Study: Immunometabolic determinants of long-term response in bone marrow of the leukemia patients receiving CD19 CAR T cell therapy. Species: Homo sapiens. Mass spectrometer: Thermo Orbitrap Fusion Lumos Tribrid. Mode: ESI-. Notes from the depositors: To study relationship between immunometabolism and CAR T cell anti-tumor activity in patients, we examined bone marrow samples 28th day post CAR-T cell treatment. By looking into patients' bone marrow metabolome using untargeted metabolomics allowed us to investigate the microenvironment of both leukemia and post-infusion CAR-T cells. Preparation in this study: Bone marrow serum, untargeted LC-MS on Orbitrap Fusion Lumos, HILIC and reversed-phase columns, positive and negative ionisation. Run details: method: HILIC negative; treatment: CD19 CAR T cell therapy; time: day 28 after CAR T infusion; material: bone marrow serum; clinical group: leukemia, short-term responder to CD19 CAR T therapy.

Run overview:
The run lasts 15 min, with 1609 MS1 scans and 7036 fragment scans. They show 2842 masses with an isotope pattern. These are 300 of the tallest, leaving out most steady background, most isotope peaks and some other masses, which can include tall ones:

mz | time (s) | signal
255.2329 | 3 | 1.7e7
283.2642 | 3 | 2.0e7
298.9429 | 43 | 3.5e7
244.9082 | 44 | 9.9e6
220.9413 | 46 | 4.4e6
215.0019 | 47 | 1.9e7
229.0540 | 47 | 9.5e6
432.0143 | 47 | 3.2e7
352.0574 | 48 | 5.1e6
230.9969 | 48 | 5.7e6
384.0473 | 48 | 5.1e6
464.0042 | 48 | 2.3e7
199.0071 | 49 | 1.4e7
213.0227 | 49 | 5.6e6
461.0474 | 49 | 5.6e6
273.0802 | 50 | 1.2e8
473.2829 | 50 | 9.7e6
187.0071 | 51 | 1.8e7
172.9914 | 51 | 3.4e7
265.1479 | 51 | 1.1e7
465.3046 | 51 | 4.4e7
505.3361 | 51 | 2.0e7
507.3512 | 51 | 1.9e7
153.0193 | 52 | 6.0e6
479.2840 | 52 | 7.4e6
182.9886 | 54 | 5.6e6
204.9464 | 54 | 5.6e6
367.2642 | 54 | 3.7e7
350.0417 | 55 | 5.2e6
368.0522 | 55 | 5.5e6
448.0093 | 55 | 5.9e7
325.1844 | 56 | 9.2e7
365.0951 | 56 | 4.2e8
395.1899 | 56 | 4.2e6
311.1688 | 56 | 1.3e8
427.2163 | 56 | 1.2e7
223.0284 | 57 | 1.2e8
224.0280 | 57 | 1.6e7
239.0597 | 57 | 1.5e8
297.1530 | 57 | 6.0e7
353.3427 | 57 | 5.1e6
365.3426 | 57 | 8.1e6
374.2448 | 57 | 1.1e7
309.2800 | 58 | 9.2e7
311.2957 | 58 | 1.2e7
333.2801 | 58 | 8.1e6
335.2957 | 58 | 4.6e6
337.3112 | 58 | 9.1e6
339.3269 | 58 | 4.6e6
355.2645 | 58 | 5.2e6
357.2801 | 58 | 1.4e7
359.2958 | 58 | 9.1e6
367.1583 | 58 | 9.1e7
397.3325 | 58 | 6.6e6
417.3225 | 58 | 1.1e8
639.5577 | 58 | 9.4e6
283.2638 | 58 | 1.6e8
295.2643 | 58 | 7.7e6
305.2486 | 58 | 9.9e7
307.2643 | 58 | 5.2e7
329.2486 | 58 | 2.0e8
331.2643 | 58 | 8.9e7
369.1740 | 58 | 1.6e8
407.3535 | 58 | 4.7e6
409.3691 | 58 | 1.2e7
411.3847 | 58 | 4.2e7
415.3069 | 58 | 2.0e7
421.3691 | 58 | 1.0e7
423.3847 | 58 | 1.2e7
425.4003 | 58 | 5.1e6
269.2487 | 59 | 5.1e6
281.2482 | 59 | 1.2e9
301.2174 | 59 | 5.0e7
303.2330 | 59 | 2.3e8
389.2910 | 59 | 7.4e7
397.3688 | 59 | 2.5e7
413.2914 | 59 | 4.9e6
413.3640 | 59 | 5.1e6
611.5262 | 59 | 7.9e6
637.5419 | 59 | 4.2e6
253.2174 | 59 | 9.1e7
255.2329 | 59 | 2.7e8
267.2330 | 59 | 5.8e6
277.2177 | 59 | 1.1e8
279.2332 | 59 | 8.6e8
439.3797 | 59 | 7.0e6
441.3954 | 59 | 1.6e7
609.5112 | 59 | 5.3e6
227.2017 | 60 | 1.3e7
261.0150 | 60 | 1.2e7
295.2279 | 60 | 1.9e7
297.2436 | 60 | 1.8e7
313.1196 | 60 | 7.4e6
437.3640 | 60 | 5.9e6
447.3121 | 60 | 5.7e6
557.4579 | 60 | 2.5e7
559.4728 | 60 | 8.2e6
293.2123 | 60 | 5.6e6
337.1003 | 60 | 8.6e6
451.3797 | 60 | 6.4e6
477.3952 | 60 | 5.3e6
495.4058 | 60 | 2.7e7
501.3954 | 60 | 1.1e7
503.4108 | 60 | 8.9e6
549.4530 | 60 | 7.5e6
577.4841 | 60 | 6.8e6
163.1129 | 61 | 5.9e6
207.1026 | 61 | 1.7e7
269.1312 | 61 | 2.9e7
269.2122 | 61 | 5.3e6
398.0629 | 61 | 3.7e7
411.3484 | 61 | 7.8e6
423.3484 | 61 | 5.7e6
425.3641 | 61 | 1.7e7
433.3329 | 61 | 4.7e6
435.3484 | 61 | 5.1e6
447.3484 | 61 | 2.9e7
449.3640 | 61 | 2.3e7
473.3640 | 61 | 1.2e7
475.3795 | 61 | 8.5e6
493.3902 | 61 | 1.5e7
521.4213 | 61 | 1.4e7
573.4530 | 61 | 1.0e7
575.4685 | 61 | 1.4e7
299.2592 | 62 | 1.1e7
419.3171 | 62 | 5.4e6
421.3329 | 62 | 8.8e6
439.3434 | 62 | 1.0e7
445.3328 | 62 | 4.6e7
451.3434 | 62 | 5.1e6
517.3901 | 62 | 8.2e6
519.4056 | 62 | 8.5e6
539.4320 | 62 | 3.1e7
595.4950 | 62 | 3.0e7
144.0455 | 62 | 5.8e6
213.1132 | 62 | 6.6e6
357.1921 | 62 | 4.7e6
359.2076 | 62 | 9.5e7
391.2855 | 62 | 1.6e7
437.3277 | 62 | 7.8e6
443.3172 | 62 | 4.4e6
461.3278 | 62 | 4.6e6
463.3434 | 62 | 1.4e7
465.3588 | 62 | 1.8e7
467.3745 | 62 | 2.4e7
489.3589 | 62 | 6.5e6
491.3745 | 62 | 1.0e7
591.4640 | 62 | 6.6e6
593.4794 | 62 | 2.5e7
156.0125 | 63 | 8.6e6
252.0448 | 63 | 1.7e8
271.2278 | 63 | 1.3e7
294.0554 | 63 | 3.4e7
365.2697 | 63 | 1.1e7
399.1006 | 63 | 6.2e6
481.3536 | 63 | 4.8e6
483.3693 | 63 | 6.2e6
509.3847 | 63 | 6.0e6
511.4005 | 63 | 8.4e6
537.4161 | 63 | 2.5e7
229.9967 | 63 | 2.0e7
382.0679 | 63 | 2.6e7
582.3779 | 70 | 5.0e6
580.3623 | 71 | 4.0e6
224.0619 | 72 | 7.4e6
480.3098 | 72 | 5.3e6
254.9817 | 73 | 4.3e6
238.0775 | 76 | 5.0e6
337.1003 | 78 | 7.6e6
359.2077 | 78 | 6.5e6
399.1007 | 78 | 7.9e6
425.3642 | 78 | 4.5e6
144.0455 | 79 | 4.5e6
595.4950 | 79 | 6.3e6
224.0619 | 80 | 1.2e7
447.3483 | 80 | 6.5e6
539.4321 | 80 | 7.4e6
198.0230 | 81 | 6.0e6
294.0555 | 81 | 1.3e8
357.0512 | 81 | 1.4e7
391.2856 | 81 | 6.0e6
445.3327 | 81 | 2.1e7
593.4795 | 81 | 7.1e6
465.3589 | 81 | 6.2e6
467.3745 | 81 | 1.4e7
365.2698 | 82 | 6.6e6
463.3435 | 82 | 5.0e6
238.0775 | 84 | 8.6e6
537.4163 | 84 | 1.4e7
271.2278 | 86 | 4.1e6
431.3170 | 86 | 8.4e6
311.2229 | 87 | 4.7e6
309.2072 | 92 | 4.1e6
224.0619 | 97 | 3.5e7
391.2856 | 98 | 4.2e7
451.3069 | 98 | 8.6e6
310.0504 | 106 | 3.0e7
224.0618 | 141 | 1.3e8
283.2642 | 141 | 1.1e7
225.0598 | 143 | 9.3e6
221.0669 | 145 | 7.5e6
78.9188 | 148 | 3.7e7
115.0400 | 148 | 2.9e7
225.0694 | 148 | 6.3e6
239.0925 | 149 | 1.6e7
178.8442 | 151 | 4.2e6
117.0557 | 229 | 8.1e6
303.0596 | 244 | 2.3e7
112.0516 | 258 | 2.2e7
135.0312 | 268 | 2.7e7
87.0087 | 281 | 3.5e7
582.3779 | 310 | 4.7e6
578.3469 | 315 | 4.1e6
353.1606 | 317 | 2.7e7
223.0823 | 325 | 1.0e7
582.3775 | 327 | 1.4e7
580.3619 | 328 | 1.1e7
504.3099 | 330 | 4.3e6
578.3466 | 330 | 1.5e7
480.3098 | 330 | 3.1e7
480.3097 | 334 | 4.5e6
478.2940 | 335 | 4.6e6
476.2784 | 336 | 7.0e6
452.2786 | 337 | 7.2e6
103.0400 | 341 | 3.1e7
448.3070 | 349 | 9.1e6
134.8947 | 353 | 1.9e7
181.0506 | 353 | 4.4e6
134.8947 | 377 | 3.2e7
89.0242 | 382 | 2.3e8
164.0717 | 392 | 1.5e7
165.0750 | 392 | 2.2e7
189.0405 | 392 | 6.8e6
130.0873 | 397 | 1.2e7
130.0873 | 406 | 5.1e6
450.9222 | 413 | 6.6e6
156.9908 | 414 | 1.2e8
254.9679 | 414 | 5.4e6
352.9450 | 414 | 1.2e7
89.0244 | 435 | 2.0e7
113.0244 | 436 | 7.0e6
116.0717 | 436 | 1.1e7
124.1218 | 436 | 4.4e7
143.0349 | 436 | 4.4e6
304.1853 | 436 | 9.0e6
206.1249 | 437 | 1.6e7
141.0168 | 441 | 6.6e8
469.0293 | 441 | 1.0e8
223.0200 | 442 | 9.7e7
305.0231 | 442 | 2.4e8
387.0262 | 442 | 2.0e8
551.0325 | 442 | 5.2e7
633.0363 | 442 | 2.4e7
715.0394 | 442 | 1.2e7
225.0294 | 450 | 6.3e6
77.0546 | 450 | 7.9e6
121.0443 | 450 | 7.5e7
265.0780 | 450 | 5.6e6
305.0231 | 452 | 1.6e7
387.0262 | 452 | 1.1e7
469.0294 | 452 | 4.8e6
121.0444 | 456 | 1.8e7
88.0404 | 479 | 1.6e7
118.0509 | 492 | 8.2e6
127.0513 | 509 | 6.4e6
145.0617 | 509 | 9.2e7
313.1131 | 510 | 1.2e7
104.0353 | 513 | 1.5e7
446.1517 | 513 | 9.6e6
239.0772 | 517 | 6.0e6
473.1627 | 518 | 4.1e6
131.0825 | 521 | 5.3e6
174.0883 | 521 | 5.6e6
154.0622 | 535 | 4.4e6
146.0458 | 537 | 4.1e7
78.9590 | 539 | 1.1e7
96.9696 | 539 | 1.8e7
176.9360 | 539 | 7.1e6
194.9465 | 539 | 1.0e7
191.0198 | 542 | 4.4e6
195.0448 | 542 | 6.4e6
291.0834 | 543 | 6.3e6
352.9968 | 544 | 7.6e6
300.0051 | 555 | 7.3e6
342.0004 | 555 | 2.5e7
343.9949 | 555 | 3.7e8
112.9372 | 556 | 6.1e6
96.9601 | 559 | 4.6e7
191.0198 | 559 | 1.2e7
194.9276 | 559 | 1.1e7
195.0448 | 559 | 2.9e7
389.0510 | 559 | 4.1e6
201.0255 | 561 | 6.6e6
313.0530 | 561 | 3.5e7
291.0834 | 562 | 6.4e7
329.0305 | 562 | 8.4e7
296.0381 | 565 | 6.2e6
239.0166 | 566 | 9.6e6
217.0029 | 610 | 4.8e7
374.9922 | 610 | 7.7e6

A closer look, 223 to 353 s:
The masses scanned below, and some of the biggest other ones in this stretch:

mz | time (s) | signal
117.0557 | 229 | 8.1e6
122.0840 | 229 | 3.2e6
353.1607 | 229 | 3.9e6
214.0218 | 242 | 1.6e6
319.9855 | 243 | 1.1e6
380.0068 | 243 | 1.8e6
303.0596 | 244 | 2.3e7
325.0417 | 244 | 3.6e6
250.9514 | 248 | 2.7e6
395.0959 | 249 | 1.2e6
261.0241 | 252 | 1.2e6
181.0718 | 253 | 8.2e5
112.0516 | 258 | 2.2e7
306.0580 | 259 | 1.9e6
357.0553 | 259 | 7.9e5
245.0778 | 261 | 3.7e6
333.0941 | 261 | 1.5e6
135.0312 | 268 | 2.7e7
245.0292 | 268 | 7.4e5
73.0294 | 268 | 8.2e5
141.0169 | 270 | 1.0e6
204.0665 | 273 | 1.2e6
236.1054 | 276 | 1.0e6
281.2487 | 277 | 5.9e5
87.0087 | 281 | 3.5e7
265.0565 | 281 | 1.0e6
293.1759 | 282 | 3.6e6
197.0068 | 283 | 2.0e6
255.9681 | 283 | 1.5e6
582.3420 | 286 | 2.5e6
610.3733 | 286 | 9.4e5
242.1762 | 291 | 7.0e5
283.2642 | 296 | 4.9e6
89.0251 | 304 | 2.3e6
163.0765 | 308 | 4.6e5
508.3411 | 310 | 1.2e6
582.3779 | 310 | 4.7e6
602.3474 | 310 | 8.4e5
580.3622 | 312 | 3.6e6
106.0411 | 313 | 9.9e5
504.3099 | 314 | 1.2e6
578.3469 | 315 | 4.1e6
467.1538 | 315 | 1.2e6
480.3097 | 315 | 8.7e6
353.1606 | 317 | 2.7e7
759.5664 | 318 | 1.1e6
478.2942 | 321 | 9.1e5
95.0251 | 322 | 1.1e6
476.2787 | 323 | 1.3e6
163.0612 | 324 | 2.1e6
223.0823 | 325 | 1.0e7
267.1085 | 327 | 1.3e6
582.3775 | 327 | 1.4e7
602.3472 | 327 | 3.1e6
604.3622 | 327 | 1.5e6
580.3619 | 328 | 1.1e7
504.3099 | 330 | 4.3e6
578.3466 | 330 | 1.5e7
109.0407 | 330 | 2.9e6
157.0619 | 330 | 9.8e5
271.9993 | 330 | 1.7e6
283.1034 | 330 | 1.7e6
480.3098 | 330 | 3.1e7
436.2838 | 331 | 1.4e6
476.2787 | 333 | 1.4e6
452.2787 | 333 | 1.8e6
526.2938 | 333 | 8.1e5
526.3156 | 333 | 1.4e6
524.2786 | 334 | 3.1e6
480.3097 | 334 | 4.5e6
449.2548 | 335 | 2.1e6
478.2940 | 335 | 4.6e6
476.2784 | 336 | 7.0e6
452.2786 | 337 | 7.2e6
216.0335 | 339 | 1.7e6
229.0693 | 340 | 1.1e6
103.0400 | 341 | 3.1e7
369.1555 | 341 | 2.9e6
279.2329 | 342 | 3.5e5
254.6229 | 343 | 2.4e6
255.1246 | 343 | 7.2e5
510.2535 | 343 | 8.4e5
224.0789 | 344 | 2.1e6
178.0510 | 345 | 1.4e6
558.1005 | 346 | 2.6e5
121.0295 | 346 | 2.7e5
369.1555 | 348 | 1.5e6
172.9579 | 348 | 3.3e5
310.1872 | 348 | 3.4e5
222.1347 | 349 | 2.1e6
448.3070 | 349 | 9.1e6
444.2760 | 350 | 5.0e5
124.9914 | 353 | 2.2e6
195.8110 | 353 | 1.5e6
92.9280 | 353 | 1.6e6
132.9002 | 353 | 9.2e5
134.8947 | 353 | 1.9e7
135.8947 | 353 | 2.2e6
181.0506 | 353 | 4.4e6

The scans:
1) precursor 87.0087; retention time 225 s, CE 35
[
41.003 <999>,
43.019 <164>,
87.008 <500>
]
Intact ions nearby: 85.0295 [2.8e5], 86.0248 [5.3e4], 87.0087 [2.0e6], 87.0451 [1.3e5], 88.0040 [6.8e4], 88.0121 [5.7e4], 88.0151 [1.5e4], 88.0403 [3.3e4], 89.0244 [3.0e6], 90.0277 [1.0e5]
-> Composition C3H3O3-; not identified further.
Annotated peaks:
  m/z 41.003 C2HO-
  m/z 43.019 C2H3O-
  m/z 87.008 C3H3O3- (precursor)

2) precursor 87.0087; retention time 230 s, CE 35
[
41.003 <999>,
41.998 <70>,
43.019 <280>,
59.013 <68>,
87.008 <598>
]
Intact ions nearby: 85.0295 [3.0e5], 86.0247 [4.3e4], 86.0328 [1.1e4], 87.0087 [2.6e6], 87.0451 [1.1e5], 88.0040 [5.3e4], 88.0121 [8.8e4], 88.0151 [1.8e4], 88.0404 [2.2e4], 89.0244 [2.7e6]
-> Composition C3H3O3-; not identified further.
Annotated peaks:
  m/z 41.003 C2HO-
  m/z 43.019 C2H3O-
  m/z 59.013 C2H3O2-
  m/z 87.008 C3H3O3- (precursor)

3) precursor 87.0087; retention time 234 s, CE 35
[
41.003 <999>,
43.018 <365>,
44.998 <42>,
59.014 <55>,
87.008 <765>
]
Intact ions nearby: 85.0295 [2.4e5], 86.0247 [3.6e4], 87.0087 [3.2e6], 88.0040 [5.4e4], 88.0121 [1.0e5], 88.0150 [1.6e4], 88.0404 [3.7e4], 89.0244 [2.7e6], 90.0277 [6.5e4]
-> Composition C3H3O3-; not identified further.
Annotated peaks:
  m/z 41.003 C2HO-
  m/z 43.018 C2H3O-
  m/z 44.998 CHO2-
  m/z 59.014 C2H3O2-
  m/z 87.008 C3H3O3- (precursor)

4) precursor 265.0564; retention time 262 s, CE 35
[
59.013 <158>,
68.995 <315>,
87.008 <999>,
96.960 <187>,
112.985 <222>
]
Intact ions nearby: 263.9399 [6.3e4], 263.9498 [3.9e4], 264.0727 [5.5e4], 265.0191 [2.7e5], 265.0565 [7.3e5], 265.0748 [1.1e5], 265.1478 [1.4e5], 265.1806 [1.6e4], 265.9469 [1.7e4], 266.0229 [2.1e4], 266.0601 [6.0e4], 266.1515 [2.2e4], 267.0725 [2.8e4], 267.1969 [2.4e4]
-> Ion formula probably C9H13O9-.
Annotated peaks:
  m/z 59.013 C2H3O2-
  m/z 87.008 C3H3O3-
Structure candidates for C9H14O9 [M-H]-, most likely first:
  CC(=O)C(=O)OC1(O)OC(CO)C(O)C(O)C1O 0.27
  other 0.73

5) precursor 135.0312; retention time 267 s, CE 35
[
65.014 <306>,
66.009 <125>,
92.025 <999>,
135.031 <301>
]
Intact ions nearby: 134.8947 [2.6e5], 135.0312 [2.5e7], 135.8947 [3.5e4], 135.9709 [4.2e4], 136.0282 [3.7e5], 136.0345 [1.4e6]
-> Composition C5H3N4O-; not identified further. Likely class: Imidazopyrimidines.
Annotated peaks:
  m/z 65.014 C3HN2-
  m/z 92.025 C4H2N3-
  m/z 135.031 C5H3N4O- (precursor)

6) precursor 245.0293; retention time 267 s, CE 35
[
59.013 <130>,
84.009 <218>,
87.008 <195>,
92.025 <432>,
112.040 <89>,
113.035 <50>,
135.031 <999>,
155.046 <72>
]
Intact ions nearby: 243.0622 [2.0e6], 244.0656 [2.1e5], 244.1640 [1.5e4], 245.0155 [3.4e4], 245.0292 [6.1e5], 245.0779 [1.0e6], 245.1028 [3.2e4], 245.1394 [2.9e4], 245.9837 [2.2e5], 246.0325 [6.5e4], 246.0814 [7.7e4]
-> Low-mass fragments fit 135.031 C5H3N4O-, 113.035 C4H5N2O2-, 92.025 C4H2N3-, 87.008 C3H3O3-, 84.009 C3H2NO2-, 59.013 C2H3O2-. The spectrum may be mixed.

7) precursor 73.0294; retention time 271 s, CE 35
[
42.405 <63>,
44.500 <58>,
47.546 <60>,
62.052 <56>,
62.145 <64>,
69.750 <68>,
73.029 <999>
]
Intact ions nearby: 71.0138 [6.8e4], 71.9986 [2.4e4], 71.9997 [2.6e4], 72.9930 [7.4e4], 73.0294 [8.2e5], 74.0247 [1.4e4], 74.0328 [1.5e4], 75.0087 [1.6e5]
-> Composition C3H5O2-; not identified further. A better scan would help confirm this.

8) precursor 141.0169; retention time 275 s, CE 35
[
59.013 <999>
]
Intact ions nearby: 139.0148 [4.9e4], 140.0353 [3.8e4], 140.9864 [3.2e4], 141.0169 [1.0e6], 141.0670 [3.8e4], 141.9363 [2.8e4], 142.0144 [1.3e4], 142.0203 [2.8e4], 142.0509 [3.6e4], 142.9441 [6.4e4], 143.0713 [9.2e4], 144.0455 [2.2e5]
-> Ion formula probably C4H6NaO4-. This ion alone may not settle the call.
Annotated peaks:
  m/z 59.013 C2H3O2-

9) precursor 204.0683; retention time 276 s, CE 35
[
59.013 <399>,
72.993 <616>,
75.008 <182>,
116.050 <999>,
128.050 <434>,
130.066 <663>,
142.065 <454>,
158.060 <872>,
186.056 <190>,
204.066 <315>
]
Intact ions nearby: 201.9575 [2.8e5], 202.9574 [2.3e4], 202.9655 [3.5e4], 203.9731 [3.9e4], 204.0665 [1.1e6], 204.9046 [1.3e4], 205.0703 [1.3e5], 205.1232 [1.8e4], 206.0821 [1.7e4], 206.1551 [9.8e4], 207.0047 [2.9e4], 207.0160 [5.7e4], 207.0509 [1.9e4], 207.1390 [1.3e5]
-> Composition C11H10NO3-; not identified further. Likely class: Indoles and derivatives.
Annotated peaks:
  m/z 59.013 C2H3O2-
  m/z 72.993 C2HO3-
  m/z 75.008 C2H3O3-
  m/z 116.050 C8H6N-
  m/z 128.050 C9H6N-
  m/z 130.066 C9H8N-
  m/z 142.065 C10H8N-
  m/z 158.060 C10H8NO-
  m/z 186.056 C11H8NO2-
  m/z 204.066 C11H10NO3- (precursor)

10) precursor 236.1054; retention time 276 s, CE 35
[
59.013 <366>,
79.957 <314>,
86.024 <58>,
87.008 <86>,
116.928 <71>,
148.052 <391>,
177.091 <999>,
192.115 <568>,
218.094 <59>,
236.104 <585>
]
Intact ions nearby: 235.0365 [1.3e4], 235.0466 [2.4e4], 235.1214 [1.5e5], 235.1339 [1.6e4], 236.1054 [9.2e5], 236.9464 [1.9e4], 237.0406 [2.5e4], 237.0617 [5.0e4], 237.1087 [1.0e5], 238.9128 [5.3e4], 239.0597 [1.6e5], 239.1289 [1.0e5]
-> Candidate ion formulas, none certain: C9H19NO4P-, score 0.23. Mass differences fit CO2 to 192.115. Low-mass fragments fit 87.008 C3H3O3-, 86.024 C3H4NO2-, 59.013 C2H3O2-.

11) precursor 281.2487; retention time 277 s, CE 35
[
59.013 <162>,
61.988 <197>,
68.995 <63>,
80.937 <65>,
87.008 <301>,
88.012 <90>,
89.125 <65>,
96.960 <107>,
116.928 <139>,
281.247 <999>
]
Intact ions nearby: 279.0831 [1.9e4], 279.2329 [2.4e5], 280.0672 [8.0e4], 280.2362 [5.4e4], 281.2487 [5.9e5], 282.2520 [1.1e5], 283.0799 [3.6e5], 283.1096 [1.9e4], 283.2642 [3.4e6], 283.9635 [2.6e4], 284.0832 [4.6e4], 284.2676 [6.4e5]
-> Ion formula probably C18H33O2-.

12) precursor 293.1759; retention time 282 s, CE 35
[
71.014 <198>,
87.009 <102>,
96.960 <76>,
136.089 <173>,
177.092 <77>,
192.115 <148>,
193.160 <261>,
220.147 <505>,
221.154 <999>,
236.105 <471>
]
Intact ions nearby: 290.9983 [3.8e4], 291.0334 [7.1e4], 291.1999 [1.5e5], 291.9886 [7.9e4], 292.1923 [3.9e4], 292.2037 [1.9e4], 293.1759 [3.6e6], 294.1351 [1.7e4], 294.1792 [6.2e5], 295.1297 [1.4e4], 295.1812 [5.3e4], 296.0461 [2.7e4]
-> [M-H]- of C17H26O4; probably CC(C)(C)C1=CC(O)(CCC(=O)O)C=C(C(C)(C)C)C1=O or a near isomer. Likely class: Prenol lipids.
Annotated peaks:
  m/z 71.014 C3H3O2-
  m/z 87.009 C3H3O3-
  m/z 136.089 C9H12O-•
  m/z 177.092 C11H13O2-
  m/z 192.115 C12H16O2-•
  m/z 193.160 C13H21O-
  m/z 220.147 C14H20O2-•
  m/z 221.154 C14H21O2-
  m/z 236.105 C13H16O4-•
Structure candidates for C17H26O4 [M-H]-, most likely first:
  CC(C)(C)C1=CC(O)(CCC(=O)O)C=C(C(C)(C)C)C1=O 0.48
  other 0.52

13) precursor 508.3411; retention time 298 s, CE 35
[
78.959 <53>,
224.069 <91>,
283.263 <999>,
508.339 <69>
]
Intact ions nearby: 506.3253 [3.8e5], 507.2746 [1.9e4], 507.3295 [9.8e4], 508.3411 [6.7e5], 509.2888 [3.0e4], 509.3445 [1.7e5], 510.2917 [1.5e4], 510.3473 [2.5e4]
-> Composition C25H51NO7P-; not identified further. Likely class: Glycerophospholipids. May be an in-source fragment.
Annotated peaks:
  m/z 78.959 O3P-
  m/z 224.069 C7H15NO5P-
  m/z 283.263 C18H35O2-
  m/z 508.339 C25H51NO7P- (precursor)

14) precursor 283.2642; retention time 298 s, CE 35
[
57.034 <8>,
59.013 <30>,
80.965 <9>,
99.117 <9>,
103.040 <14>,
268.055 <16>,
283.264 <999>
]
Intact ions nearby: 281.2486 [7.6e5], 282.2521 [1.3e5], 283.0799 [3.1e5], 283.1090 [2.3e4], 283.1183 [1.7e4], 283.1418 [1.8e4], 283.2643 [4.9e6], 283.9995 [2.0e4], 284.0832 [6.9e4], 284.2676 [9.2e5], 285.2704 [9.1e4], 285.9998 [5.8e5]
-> Composition C18H35O2-; not identified further. May be an in-source fragment.
Annotated peaks:
  m/z 57.034 C3H5O-
  m/z 59.013 C2H3O2-
  m/z 99.117 C7H15-
  m/z 283.264 C18H35O2- (precursor)

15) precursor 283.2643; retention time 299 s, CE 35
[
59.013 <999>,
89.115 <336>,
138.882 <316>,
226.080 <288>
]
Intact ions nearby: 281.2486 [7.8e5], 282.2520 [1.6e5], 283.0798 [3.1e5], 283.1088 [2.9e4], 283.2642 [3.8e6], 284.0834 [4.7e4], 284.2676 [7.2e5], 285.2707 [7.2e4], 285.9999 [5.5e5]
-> Composition C18H35O2-; not identified further. May be an in-source fragment.
Annotated peaks:
  m/z 59.013 C2H3O2-

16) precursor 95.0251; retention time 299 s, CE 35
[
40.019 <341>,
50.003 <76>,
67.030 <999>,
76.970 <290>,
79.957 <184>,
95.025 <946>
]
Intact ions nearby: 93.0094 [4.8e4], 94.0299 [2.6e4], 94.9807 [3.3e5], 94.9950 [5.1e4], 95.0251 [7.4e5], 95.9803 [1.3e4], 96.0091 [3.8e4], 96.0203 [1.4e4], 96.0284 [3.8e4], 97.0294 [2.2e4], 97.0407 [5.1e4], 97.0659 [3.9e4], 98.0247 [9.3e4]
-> C4H3N2O-; most likely C4H4N2O as [M-H]-. No structure assigned.
Annotated peaks:
  m/z 40.019 C2H2N-
  m/z 50.003 C3N-
  m/z 67.030 C3H3N2-
  m/z 95.025 C4H3N2O- (precursor)
Structure candidates for C4H4N2O [M-H]-, most likely first:
  1H-imidazole-5-carbaldehyde, O=Cc1cnc[nH]1 0.24
  2-Hydroxypyrazine, O=c1cncc[nH]1 0.03
  other 0.73

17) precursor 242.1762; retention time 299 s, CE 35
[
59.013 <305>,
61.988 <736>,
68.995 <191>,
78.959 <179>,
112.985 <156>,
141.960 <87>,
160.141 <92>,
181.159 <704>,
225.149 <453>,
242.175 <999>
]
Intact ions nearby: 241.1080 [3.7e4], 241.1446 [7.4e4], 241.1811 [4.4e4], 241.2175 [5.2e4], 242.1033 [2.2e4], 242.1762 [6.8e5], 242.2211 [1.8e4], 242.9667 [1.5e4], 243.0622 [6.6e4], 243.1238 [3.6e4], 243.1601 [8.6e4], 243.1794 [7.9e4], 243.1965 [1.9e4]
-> Composition C13H24NO3-; not identified further.
Annotated peaks:
  m/z 59.013 C2H3O2-
  m/z 181.159 C12H21O-
  m/z 225.149 C13H21O3-
  m/z 242.175 C13H24NO3- (precursor)

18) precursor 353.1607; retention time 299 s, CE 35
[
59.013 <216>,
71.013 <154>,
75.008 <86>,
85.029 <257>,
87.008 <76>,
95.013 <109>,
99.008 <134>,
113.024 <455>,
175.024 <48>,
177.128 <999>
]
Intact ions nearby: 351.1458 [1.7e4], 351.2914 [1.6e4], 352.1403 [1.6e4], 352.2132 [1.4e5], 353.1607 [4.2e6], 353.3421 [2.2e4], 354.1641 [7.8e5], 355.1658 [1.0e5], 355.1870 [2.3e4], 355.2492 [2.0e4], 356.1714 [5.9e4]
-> C18H25O7-; most likely C18H26O7 as [M-H]-. No structure assigned. Likely class: Organooxygen compounds.
Annotated peaks:
  m/z 59.013 C2H3O2-
  m/z 71.013 C3H3O2-
  m/z 75.008 C2H3O3-
  m/z 85.029 C4H5O2-
  m/z 87.008 C3H3O3-
  m/z 95.013 C5H3O2-
  m/z 99.008 C4H3O3-
  m/z 113.024 C5H5O3-
  m/z 175.024 C6H7O6-
  m/z 177.128 C12H17O-
Structure candidates for C18H26O7 [M-H]-, most likely first:
  Propofol .beta.-Glucuronide, CC(C)c1cccc(C(C)C)c1OC1OC(C(=O)O)C(O)C(O)C1O 0.50
  CCCCCCc1ccc(OC2OC(C(=O)O)C(O)C(O)C2O)cc1 (in silico) 0.03
  other 0.47

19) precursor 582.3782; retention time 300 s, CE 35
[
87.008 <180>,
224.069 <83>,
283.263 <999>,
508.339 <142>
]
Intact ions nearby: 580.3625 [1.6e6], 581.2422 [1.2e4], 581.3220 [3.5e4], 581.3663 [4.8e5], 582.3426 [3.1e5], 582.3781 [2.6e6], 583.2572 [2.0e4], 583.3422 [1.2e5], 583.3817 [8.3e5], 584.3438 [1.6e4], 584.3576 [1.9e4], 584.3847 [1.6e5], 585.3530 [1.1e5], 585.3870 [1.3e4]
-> Level 3: C26H54NO7P | [M+CH3COO]- | LPC 18:0 or isomer. Compound class: lysophosphatidylcholine.
Annotated peaks:
  m/z 224.069 C7H15NO5P-
  m/z 283.263 C18H35O2-

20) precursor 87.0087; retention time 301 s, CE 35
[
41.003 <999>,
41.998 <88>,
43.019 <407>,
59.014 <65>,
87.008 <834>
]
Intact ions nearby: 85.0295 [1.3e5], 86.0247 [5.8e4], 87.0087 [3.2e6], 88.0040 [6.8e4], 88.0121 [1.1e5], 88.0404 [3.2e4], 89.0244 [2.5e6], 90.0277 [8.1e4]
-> Composition C3H3O3-; not identified further.
Annotated peaks:
  m/z 41.003 C2HO-
  m/z 43.019 C2H3O-
  m/z 59.014 C2H3O2-
  m/z 87.008 C3H3O3- (precursor)

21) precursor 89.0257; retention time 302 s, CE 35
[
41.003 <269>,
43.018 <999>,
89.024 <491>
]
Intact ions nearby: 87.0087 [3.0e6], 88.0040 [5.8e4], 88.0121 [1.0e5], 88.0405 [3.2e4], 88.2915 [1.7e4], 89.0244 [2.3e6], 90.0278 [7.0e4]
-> Composition C3H5O3-; not identified further.
Annotated peaks:
  m/z 41.003 C2HO-
  m/z 43.018 C2H3O-
  m/z 89.024 C3H5O3- (precursor)

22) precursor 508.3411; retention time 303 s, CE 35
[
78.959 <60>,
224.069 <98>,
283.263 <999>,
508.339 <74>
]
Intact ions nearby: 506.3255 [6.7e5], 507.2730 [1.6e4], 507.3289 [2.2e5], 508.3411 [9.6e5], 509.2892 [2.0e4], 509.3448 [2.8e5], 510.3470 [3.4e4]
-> Comes out with scan 19, whose fragments include this mass, so it may be a piece broken off in the ion source. From this scan alone: Composition C25H51NO7P-; not identified further. Likely class: Glycerophospholipids.
Annotated peaks:
  m/z 78.959 O3P-
  m/z 224.069 C7H15NO5P-
  m/z 283.263 C18H35O2-
  m/z 508.339 C25H51NO7P- (precursor)

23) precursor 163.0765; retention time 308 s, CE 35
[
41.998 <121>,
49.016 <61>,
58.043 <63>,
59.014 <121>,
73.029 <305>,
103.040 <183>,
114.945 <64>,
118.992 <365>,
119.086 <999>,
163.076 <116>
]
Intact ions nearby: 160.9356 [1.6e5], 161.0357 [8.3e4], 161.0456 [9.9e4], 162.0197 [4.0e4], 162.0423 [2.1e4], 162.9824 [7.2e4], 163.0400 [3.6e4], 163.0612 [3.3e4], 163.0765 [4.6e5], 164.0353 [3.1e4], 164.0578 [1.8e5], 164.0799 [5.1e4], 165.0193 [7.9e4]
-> C10H11O2-; most likely C10H12O2 as [M-H]-. No structure assigned. Likely class: Benzene and substituted derivatives.
Annotated peaks:
  m/z 59.014 C2H3O2-
  m/z 73.029 C3H5O2-
  m/z 119.086 C9H11-
  m/z 163.076 C10H11O2- (precursor)
Structure candidates for C10H12O2 [M-H]-, most likely first:
  2-phenylbutyric acid, CCC(C(=O)O)c1ccccc1 0.25
  2,4,6-trimethylbenzoic acid, Cc1cc(C)c(C(=O)O)c(C)c1 0.07
  CC(C)(C(=O)O)c1ccccc1 0.03
  other 0.65

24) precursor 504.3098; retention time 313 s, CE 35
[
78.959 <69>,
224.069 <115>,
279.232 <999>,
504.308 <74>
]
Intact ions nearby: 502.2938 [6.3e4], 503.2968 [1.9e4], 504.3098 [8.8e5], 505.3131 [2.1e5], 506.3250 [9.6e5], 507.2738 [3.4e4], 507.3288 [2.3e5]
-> C25H47NO7P-; most likely C25H48NO7P as [M-H]-. No structure assigned. Likely class: Glycerophospholipids.
Annotated peaks:
  m/z 78.959 O3P-
  m/z 224.069 C7H15NO5P-
  m/z 279.232 C18H31O2-
  m/z 504.308 C25H47NO7P- (precursor)
Structure candidates for C25H48NO7P [M-H]-, most likely first:
  CCCCCC=CCC=CCCCCCCCC(=O)OCC(O)COP(=O)(O)OCCN(C)C (in silico) 0.13
  CCCCCC=CCC=CCCCCCCCC(=O)OC(CO)COP(=O)(O)OCCN(C)C 0.13
  other 0.74

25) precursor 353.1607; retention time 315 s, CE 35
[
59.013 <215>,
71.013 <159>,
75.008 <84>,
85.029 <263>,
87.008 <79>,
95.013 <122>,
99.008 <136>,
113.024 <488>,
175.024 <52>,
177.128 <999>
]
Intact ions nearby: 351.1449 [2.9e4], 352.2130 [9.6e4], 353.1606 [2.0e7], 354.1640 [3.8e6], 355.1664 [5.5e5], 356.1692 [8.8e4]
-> C18H25O7-; most likely C18H26O7 as [M-H]-. No structure assigned. Likely class: Organooxygen compounds.
Annotated peaks:
  m/z 59.013 C2H3O2-
  m/z 71.013 C3H3O2-
  m/z 75.008 C2H3O3-
  m/z 85.029 C4H5O2-
  m/z 87.008 C3H3O3-
  m/z 95.013 C5H3O2-
  m/z 99.008 C4H3O3-
  m/z 113.024 C5H5O3-
  m/z 175.024 C6H7O6-
  m/z 177.128 C12H17O-
Structure candidates for C18H26O7 [M-H]-, most likely first:
  Propofol .beta.-Glucuronide, CC(C)c1cccc(C(C)C)c1OC1OC(C(=O)O)C(O)C(O)C1O 0.50
  CCCCCCc1ccc(OC2OC(C(=O)O)C(O)C(O)C2O)cc1 (in silico) 0.03
  other 0.47

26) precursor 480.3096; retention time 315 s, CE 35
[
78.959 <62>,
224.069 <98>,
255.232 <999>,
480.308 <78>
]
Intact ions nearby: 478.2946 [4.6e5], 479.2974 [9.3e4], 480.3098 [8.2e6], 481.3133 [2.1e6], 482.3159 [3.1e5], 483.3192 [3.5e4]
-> Composition C23H47NO7P-; not identified further. Likely class: Glycerophospholipids.
Annotated peaks:
  m/z 78.959 O3P-
  m/z 224.069 C7H15NO5P-
  m/z 255.232 C16H31O2-
  m/z 480.308 C23H47NO7P- (precursor)

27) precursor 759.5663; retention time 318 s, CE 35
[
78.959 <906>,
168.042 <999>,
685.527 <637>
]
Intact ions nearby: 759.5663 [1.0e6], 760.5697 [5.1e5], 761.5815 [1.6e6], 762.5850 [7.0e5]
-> C41H80N2O8P-; most likely C39H77N2O6P as [M+CH3COO]-. No structure assigned. Likely class: Sphingolipids.
Annotated peaks:
  m/z 78.959 O3P-
  m/z 168.042 C4H11NO4P-
  m/z 685.527 C38H74N2O6P-

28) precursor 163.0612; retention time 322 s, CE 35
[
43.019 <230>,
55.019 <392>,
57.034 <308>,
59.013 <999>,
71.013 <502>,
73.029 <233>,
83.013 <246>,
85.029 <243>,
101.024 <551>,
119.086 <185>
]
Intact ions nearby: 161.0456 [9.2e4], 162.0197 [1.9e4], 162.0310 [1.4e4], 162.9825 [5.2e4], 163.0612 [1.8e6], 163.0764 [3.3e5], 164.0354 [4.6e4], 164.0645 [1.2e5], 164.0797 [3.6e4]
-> Composition C6H11O5-; not identified further. Likely class: Organooxygen compounds.
Annotated peaks:
  m/z 43.019 C2H3O-
  m/z 55.019 C3H3O-
  m/z 57.034 C3H5O-
  m/z 59.013 C2H3O2-
  m/z 71.013 C3H3O2-
  m/z 73.029 C3H5O2-
  m/z 83.013 C4H3O2-
  m/z 85.029 C4H5O2-
  m/z 101.024 C4H5O3-

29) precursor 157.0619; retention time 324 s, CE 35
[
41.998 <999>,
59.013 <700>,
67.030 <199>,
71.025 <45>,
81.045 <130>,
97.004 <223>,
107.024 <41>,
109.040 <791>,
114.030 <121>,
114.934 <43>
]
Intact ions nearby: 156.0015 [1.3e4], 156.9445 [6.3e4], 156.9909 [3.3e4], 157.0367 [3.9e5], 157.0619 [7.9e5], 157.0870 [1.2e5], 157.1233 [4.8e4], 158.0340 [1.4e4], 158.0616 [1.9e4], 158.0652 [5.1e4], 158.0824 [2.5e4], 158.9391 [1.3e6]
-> C6H9N2O3-; most likely C6H10N2O3 as [M-H]-. No structure assigned. Likely class: Azoles.
Annotated peaks:
  m/z 41.998 CNO-
  m/z 59.013 C2H3O2-
  m/z 67.030 C3H3N2-
  m/z 71.025 C2H3N2O-
  m/z 81.045 C4H5N2-
  m/z 97.004 C3HN2O2-
  m/z 107.024 C5H3N2O-
  m/z 109.040 C5H5N2O-
Structure candidates for C6H10N2O3 [M-H]-, most likely first:
  1-(1H-imidazol-4-yl)propane-1,2,3-triol, OCC(O)C(O)c1c[nH]cn1 0.48
  1-(1H-pyrazol-4-yl)propane-1,2,3-triol, OCC(O)C(O)c1cn[nH]c1 0.04
  other 0.48

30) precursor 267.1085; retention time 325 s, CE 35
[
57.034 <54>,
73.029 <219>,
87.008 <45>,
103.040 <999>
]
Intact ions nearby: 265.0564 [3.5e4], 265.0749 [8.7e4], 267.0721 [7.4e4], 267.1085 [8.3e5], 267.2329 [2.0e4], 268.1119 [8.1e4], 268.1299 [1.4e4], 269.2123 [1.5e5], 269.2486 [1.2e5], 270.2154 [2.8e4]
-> Composition C10H19O8-; not identified further.
Annotated peaks:
  m/z 57.034 C3H5O-
  m/z 73.029 C3H5O2-
  m/z 87.008 C3H3O3-
  m/z 103.040 C4H7O3-

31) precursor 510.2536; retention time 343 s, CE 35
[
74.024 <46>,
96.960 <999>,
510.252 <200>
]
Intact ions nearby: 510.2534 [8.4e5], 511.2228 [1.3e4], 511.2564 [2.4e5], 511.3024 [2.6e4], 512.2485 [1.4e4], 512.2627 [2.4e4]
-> [M-H]- of C26H41NO7S; a weak lead is CC(CCC(=O)NCC(=O)O)C1CCC2C3CC=C4CC(OS(=O)(=O)O)CCC4(C)C3CCC12C or something close to it. Likely class: Steroids and steroid derivatives.
Annotated peaks:
  m/z 74.024 C2H4NO2-
  m/z 96.960 HO4S-
  m/z 510.252 C26H40NO7S- (precursor)
Structure candidates for C26H41NO7S [M-H]-, most likely first:
  CC(CCC(=O)NCC(=O)O)C1CCC2C3CC=C4CC(OS(=O)(=O)O)CCC4(C)C3CCC12C 0.43
  other 0.57

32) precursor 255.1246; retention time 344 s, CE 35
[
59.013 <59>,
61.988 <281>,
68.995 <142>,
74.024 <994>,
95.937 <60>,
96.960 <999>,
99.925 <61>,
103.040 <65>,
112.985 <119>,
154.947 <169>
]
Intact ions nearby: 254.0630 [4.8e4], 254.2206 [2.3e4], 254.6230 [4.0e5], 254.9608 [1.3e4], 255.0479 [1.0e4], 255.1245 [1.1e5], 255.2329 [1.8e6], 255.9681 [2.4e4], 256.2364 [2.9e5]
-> Low-mass fragments fit 103.040 C4H7O3-, 59.013 C2H3O2-. The spectrum may be mixed.

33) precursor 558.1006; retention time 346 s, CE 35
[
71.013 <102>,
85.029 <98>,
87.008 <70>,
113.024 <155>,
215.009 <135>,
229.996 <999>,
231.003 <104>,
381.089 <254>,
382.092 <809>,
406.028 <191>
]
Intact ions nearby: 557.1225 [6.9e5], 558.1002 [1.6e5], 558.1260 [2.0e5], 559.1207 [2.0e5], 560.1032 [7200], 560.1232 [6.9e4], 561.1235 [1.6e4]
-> Low-mass fragments fit 113.024 C5H5O3-, 87.008 C3H3O3-, 85.029 C4H5O2-, 71.013 C3H3O2-. Commonly read as 113.024 (hexuronic acid or hexose fragment), though other structures fit. The spectrum may be mixed.

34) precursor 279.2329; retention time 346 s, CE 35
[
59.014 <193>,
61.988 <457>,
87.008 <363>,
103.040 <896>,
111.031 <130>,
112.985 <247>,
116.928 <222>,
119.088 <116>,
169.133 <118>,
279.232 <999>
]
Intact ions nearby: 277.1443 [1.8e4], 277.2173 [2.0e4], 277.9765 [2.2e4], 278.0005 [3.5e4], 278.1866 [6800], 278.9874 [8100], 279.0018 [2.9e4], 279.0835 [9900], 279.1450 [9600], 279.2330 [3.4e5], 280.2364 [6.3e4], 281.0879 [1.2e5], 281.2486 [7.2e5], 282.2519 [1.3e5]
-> Ion formula probably C18H31O2-. May be an in-source fragment. Some main peaks are unassigned, so the spectrum may be mixed.

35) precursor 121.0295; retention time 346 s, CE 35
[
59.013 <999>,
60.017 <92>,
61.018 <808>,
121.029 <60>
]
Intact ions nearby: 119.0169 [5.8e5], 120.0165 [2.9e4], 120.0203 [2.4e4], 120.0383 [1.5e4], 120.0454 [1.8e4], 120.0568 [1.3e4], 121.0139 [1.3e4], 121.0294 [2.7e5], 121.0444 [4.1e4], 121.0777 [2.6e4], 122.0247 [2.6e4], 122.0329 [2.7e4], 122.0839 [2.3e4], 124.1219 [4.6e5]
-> C7H5O2-; most likely C7H6O2 as [M-H]-. No structure assigned.

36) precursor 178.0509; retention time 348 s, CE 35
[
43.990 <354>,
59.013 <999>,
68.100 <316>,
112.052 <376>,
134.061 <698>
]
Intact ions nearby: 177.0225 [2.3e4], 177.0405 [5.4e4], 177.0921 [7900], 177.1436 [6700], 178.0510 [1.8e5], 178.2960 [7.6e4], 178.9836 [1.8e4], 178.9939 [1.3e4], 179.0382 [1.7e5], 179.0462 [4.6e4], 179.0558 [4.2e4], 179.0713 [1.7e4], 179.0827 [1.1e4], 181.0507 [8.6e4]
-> C9H8NO3-; most likely C9H9NO3 as [M-H]-. No structure assigned.
Annotated peaks:
  m/z 59.013 C2H3O2-
  m/z 134.061 C8H8NO-

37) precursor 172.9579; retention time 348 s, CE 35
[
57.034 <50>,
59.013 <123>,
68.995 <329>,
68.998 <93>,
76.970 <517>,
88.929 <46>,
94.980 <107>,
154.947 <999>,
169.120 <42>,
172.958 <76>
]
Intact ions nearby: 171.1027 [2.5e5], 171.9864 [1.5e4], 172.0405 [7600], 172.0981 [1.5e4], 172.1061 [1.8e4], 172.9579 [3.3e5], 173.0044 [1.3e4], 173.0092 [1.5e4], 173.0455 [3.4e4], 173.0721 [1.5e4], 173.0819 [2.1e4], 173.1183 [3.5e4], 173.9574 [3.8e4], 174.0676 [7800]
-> Likely inorganic or metal-containing ion.

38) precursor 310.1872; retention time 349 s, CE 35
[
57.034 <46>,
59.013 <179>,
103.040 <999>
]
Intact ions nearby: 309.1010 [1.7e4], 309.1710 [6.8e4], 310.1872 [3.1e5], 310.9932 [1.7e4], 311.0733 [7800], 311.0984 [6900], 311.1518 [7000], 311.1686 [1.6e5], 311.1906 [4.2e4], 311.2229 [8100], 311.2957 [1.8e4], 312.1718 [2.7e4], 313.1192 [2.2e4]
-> Ion formula probably C13H28NO7-.
Annotated peaks:
  m/z 57.034 C3H5O-
  m/z 59.013 C2H3O2-
  m/z 103.040 C4H7O3-

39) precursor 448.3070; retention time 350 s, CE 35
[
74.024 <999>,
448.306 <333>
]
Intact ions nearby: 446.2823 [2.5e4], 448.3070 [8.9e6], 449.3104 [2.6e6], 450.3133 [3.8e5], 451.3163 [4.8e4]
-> [M-H]- of C26H43NO5; a weak lead is glycodeoxycholic acid, CC(CCC(=O)NCC(=O)O)C1CCC2C3CCC4CC(O)CCC4(C)C3CC(O)C12C or something close to it. Likely class: Steroids and steroid derivatives.
Annotated peaks:
  m/z 74.024 C2H4NO2-
  m/z 448.306 C26H42NO5- (precursor)
Structure candidates for C26H43NO5 [M-H]-, most likely first:
  glycodeoxycholic acid, CC(CCC(=O)NCC(=O)O)C1CCC2C3CCC4CC(O)CCC4(C)C3CC(O)C12C 0.48
  Glycohyodeoxycholic acid, CC(CCC(=O)NCC(=O)O)C1CCC2C3CC(O)C4CC(O)CCC4(C)C3CCC12C 0.17
  Glycoursodeoxycholic acid, CC(CCC(=O)NCC(=O)O)C1CCC2C3C(O)CC4CC(O)CCC4(C)C3CCC12C 0.05
  CC(CCC(=O)O)C1CCC2C3C(O)CC4CC(OC(=O)CN)CCC4(C)C3CCC12C 0.04
  other 0.26

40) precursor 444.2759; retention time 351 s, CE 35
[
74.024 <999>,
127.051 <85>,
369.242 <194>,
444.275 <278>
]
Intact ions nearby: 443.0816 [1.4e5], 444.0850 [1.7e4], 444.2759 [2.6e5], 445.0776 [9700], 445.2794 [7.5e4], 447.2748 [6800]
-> Ion formula probably C26H38NO5-.
Annotated peaks:
  m/z 74.024 C2H4NO2-
  m/z 369.242 C24H33O3-
  m/z 444.275 C26H38NO5- (precursor)

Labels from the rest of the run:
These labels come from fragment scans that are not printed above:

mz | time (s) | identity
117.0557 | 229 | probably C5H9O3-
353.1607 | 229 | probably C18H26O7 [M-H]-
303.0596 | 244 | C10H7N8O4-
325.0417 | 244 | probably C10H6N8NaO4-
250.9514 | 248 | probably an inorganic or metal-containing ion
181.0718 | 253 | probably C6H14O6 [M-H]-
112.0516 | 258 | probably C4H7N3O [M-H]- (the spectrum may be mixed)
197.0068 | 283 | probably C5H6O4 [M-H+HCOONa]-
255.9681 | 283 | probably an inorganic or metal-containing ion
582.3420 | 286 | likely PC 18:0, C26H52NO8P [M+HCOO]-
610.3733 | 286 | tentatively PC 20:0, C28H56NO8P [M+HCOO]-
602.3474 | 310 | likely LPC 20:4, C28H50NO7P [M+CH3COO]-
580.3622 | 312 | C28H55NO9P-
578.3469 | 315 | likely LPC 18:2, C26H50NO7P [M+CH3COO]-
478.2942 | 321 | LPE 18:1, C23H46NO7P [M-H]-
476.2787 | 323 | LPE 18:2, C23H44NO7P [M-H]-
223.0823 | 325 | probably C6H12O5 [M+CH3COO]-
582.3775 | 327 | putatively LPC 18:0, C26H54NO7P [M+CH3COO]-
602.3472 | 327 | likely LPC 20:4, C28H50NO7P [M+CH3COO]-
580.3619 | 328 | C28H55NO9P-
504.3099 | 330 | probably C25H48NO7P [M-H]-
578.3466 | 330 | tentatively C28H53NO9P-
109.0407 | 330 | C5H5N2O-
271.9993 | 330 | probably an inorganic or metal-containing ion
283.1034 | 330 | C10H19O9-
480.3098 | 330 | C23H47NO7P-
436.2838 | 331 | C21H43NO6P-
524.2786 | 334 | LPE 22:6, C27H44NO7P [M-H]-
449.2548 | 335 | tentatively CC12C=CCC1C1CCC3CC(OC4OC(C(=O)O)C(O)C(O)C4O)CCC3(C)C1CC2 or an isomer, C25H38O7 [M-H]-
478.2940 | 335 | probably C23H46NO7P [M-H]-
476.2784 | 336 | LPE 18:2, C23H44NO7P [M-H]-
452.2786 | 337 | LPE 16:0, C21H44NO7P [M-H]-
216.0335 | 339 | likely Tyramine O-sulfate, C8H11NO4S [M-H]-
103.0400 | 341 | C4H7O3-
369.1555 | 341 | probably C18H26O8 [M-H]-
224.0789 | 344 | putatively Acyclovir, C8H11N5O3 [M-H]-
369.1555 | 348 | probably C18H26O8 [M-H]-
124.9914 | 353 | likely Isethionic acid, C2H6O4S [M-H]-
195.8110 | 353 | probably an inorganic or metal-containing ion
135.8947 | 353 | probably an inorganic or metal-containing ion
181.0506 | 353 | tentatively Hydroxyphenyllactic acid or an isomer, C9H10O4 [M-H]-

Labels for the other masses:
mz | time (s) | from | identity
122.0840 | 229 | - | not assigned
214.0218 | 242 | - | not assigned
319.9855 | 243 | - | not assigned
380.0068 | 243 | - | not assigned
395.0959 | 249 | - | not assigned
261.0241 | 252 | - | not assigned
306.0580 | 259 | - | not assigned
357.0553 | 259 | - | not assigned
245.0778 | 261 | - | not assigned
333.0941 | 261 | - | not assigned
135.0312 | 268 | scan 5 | C5H3N4O-
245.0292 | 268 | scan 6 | not assigned
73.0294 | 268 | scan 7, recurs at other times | probably C3H5O2- (perhaps background, or a peak's tail)
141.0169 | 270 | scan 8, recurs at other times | tentatively C4H6NaO4- (perhaps background, or a peak's tail)
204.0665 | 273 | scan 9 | C11H10NO3-
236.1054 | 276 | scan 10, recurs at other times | not assigned (perhaps background, or a peak's tail)
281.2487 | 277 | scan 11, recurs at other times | tentatively C18H33O2- (perhaps background, or a peak's tail)
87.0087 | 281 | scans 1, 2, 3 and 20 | C3H3O3-
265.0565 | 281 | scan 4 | tentatively C9H13O9-
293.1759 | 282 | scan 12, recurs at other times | likely CC(C)(C)C1=CC(O)(CCC(=O)O)C=C(C(C)(C)C)C1=O or an isomer, C17H26O4 [M-H]-, usually a lab contaminant (perhaps background, or a peak's tail)
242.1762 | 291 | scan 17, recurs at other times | C13H24NO3- (perhaps background, or a peak's tail)
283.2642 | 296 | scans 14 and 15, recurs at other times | C18H35O2- (perhaps background, or a peak's tail)
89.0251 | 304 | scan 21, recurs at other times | C3H5O3- (perhaps background, or a peak's tail)
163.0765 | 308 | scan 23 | probably C10H12O2 [M-H]-
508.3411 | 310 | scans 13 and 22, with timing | C25H51NO7P-, probably an in-source fragment of the molecule that gives 582.3779 (tentatively LPC 18:0 or an isomer)
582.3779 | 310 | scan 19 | tentatively LPC 18:0 or an isomer, C26H54NO7P [M+CH3COO]-
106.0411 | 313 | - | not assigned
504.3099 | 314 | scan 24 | probably C25H48NO7P [M-H]-
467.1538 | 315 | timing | probably [M+CF3COO]- of the molecule that gives 353.1606 (C18H26O7)
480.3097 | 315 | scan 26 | C23H47NO7P-
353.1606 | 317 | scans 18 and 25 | probably C18H26O7 [M-H]-
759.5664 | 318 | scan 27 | probably C39H77N2O6P [M+CH3COO]-
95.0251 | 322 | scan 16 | probably C4H4N2O [M-H]-
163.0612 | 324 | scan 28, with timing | probably [M-H]- of the molecule that gives 223.0823 (C6H12O5)
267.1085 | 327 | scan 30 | C10H19O8-
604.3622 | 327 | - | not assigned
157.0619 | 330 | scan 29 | probably C6H10N2O3 [M-H]-
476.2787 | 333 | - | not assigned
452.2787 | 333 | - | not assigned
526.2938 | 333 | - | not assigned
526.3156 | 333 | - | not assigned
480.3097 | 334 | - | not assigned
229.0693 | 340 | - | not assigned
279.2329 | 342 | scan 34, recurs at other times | tentatively C18H31O2- (the spectrum may be mixed) (perhaps background, or a peak's tail)
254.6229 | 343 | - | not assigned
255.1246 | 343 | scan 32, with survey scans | probably an isotope peak of 254.6229
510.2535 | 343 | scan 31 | tentatively CC(CCC(=O)NCC(=O)O)C1CCC2C3CC=C4CC(OS(=O)(=O)O)CCC4(C)C3CCC12C or an isomer, C26H41NO7S [M-H]-
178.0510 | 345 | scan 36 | probably C9H9NO3 [M-H]-
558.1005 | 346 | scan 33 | not assigned
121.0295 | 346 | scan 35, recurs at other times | probably C7H6O2 [M-H]- (perhaps background, or a peak's tail)
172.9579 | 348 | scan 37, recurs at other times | probably an inorganic or metal-containing ion (perhaps background, or a peak's tail)
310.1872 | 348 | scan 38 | tentatively C13H28NO7-
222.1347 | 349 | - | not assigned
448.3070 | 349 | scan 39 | tentatively glycodeoxycholic acid or an isomer, C26H43NO5 [M-H]-
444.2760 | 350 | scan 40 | tentatively C26H38NO5-
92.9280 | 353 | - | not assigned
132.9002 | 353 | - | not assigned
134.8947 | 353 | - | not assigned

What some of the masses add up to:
- At 310 s, 2 masses probably come from one molecule, tentatively LPC 18:0 or an isomer (C26H54NO7P): 582.3779 [M+CH3COO]- and 508.3411 fragment.
- At 317 s, 2 masses probably come from one molecule, C18H26O7: 353.1606 [M-H]- and 467.1538 [M+CF3COO]-.
- At 325 s, 2 masses probably come from one molecule, C6H12O5: 223.0823 [M+CH3COO]- and 163.0612 [M-H]-.